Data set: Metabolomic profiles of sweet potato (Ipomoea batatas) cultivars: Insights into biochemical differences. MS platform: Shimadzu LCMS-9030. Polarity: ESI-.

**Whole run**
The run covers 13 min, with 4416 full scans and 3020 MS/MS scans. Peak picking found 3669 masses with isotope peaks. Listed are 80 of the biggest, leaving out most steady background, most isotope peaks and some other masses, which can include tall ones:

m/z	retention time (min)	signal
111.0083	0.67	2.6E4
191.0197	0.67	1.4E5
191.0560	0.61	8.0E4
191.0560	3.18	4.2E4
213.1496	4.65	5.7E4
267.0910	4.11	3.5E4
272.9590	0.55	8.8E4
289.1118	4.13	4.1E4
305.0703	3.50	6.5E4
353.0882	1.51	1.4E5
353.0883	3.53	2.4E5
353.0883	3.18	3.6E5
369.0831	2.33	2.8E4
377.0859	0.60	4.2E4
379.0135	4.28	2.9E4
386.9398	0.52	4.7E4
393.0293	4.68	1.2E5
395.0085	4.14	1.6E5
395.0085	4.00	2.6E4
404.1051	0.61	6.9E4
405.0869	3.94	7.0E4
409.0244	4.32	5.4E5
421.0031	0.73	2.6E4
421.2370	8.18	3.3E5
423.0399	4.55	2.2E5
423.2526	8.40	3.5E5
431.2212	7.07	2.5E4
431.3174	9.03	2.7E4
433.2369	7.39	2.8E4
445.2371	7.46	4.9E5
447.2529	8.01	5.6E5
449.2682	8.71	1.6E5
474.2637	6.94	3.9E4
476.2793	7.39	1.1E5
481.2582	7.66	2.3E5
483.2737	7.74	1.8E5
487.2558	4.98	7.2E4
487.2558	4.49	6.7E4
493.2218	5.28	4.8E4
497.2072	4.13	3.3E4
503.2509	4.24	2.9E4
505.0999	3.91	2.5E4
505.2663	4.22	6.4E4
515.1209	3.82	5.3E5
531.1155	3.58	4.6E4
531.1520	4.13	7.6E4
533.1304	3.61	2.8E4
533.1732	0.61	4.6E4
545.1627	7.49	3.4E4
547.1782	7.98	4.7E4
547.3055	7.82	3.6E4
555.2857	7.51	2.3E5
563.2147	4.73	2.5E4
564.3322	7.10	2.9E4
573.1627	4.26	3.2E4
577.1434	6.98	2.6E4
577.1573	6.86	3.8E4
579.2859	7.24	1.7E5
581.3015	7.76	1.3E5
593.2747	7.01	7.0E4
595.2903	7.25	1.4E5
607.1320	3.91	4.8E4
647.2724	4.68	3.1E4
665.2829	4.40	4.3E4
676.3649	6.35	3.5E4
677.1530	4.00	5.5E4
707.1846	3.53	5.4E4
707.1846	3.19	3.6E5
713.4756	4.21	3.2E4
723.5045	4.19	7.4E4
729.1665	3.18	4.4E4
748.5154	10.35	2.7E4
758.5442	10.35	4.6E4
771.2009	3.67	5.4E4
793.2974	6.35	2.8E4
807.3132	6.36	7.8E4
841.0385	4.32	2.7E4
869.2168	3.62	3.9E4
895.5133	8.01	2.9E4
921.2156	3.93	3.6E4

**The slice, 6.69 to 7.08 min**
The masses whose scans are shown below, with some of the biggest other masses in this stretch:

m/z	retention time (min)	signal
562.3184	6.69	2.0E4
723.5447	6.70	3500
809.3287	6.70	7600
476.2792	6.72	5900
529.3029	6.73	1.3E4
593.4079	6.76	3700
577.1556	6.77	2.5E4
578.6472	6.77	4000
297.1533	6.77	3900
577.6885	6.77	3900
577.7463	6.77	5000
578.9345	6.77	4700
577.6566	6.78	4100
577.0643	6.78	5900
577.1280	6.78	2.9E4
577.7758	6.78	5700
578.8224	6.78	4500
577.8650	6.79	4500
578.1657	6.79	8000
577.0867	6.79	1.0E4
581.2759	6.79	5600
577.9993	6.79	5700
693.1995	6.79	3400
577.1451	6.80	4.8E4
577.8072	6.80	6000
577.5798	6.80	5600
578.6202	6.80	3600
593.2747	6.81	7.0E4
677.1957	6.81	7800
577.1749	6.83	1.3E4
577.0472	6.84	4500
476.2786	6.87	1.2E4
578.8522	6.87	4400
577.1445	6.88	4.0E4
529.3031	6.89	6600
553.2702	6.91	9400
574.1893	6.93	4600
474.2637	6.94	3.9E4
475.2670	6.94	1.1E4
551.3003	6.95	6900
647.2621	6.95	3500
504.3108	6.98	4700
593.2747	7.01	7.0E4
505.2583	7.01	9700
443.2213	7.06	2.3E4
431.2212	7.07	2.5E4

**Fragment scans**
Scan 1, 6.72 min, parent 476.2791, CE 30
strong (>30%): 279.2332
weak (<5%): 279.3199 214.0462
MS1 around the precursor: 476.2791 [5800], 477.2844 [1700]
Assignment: [M-H]- of LPE 18:2, C23H44NO7P (rule-based lipid annotation). The chain is known only by its carbons and double bonds.

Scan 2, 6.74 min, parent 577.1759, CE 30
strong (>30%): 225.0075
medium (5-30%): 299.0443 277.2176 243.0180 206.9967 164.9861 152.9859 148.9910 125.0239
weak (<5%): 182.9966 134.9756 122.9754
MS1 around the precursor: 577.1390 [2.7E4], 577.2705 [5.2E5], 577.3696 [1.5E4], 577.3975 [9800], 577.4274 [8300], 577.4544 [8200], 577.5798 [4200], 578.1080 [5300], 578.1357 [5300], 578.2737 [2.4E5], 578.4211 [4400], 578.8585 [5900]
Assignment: Candidate ion formulas, none certain: C28H33O11S-, score 0.74. If right, neutral C28H34O11S, [M-H]-. The spectrum may be mixed.

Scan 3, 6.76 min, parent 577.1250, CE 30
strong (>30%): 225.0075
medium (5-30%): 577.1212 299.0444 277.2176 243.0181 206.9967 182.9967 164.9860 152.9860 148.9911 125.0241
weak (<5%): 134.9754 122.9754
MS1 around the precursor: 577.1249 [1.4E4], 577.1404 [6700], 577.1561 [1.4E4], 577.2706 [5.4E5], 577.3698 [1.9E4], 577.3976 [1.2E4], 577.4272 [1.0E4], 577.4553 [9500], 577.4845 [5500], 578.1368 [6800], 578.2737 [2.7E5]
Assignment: Candidate ion formulas, none certain: C23H29O15S-, score 0.93. If right, neutral C23H30O15S, [M-H]-. Assuming C23H29O15S-: peaks explained: 299.0444 C9H15O9S-, 225.0075 C6H9O7S-, 164.9860 C4H5O5S-. The spectrum may be mixed.

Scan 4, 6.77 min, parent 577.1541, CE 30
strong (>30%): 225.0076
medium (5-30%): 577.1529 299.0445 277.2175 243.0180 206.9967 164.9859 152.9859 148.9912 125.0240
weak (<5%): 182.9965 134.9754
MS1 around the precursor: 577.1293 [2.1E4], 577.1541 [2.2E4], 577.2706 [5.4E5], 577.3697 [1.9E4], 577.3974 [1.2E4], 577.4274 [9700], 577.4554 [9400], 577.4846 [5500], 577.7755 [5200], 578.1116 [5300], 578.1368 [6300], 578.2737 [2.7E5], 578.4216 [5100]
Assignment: Candidate ion formulas, none certain: C31H29O9S-, score 0.46. The spectrum may be mixed.

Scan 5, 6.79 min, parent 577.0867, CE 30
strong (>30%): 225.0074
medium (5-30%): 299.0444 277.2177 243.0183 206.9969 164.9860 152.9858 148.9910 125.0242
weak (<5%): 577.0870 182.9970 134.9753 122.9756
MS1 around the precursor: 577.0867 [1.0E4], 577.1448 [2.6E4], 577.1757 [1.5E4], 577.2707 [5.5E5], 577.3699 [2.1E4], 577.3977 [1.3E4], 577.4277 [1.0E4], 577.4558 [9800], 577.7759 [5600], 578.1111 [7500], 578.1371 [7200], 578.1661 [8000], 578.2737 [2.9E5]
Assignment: By mass alone: 125.0242 C6H5O3-. Candidate ion formulas, none certain: C22H25O16S-, score 0.26. The spectrum may be mixed.

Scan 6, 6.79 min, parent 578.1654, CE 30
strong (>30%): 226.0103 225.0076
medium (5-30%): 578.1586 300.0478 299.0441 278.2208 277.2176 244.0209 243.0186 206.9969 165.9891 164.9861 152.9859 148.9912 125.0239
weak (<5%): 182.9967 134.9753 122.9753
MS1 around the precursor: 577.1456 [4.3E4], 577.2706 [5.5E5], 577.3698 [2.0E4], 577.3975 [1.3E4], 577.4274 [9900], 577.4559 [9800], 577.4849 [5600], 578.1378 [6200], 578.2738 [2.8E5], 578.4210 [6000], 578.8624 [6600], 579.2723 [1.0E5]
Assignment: Candidate ion formulas, none certain: C22H32N3O13S-, score 0.12. The spectrum may be mixed.

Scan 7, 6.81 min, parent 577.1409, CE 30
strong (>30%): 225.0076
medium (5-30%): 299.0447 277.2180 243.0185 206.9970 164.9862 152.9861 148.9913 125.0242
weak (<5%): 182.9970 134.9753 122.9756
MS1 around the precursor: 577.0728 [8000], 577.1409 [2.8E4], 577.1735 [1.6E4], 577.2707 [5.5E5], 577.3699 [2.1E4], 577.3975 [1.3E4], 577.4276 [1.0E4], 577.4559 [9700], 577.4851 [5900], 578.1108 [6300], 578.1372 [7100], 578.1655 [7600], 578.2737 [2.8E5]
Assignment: By mass alone: 125.0242 C6H5O3-. Candidate ion formulas, none certain: C27H29O12S-, score 0.41. The spectrum may be mixed.

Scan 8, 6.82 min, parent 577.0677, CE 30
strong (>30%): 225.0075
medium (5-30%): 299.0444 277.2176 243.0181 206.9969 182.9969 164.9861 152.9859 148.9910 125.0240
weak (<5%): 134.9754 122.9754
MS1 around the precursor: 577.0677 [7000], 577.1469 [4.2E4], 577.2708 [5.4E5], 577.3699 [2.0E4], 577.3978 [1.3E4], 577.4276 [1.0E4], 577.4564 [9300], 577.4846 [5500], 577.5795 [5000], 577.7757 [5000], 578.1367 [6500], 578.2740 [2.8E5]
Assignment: Candidate ion formulas, none certain: C25H21O14S-, score 0.11. The spectrum may be mixed.

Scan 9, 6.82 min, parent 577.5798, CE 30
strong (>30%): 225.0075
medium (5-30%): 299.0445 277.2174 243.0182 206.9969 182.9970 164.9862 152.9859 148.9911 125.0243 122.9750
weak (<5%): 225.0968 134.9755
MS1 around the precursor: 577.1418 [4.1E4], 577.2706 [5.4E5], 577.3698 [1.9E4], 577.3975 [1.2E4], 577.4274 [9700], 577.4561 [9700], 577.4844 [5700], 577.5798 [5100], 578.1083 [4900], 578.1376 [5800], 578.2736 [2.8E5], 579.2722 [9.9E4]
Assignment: Likely multiply charged ion. Another ion of the same compound would help confirm this. Confidence 0.90. The spectrum may be mixed.

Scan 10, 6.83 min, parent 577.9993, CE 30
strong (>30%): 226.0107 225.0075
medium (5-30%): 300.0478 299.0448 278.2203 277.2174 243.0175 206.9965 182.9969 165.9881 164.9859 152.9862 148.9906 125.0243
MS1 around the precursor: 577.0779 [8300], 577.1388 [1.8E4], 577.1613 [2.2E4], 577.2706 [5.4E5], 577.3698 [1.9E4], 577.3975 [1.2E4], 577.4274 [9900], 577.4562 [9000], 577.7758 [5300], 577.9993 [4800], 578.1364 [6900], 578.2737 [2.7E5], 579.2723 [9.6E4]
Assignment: Likely multiply charged ion. Another ion of the same compound would help confirm this. Confidence 0.90. The spectrum may be mixed.

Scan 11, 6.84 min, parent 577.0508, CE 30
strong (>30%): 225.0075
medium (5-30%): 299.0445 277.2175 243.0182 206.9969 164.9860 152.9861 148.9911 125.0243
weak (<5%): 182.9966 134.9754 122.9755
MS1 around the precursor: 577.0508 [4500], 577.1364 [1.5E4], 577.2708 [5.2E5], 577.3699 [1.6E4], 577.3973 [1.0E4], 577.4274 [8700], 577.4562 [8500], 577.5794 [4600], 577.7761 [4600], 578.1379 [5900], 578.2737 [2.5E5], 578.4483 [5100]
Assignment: By mass alone: 125.0243 C6H5O3-. The spectrum may be mixed.

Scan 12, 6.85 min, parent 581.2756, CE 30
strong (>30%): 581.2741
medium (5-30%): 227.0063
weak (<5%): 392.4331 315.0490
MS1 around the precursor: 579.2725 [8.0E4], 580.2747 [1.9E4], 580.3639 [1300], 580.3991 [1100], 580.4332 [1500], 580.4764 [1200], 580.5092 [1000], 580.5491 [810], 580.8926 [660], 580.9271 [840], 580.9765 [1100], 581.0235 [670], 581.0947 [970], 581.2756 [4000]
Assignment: A weak lead: LPI 17:2, C26H47O12P, [M-H]-. Confidence 0.60. The spectrum may be mixed.

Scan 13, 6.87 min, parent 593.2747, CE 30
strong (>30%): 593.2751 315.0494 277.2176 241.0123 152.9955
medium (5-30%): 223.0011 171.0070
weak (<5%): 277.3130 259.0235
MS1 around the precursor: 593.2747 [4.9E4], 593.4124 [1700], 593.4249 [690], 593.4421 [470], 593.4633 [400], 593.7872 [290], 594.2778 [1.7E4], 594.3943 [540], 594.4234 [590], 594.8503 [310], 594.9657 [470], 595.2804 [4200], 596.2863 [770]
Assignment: Fragment formulas: 277.2176 C18H29O2-, 241.0123 C6H10O8P-, 223.0011 C6H8O7P-, 152.9955 C3H6O5P-. Level 3: LPI 18:3 | C27H47O12P | [M-H]-.

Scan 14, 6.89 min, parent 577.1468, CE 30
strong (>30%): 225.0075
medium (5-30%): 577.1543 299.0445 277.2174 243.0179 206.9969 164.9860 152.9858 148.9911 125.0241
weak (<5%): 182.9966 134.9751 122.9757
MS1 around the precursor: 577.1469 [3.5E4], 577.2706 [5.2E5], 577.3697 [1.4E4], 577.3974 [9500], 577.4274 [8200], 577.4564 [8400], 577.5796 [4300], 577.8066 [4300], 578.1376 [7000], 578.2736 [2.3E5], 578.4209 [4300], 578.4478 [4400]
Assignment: By mass alone: 125.0241 C6H5O3-. Candidate ion formulas, none certain: C20H33O17S-, score 0.09. The spectrum may be mixed.

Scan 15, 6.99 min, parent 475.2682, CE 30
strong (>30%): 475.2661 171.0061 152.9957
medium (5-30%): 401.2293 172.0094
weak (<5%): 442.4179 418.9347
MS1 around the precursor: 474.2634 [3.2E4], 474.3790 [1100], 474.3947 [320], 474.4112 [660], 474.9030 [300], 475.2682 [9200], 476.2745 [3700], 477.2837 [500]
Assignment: Tentative composition C23H41NO7P-. The selected precursor is its M+1 isotope peak. Confidence 0.76.

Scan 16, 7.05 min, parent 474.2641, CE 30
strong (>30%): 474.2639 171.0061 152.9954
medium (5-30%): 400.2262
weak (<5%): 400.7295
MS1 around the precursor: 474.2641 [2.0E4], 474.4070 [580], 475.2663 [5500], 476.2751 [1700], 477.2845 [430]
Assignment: Peaks explained: 171.0061 C3H8O6P-, 152.9954 C3H6O5P-. Tentative composition C23H41NO7P-. Confidence 0.78. Class: Glycerophospholipids.

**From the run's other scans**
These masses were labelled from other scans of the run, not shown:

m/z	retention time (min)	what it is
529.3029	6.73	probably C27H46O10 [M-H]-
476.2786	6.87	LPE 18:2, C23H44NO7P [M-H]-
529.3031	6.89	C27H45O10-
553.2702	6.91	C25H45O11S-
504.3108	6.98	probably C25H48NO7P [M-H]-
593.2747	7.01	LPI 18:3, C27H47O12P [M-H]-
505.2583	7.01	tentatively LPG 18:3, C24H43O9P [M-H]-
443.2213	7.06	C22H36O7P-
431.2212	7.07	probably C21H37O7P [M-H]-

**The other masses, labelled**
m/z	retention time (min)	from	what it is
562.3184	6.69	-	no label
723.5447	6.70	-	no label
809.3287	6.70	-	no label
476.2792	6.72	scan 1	LPE 18:2, C23H44NO7P [M-H]-
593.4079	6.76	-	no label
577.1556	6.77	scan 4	no label
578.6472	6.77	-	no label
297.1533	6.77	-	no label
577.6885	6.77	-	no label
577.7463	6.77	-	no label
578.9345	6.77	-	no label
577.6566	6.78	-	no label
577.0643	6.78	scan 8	no label
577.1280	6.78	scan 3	no label
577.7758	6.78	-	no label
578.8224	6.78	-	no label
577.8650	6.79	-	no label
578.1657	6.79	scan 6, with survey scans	probably an isotope peak of 577.1451
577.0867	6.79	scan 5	no label
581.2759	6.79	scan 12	tentatively LPI 17:2, C26H47O12P [M-H]- (the spectrum may be mixed)
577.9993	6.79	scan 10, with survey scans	probably an isotope peak of 577.6566
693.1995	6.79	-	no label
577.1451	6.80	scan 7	no label
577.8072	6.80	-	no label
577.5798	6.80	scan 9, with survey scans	probably an isotope peak of 577.0737
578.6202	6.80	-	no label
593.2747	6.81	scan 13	LPI 18:3, C27H47O12P [M-H]-
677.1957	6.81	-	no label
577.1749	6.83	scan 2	no label
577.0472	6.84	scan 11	no label
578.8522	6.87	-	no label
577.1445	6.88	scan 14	no label
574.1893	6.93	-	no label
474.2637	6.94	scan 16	tentatively C23H41NO7P-
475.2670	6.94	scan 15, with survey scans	probably an isotope peak of 474.2637
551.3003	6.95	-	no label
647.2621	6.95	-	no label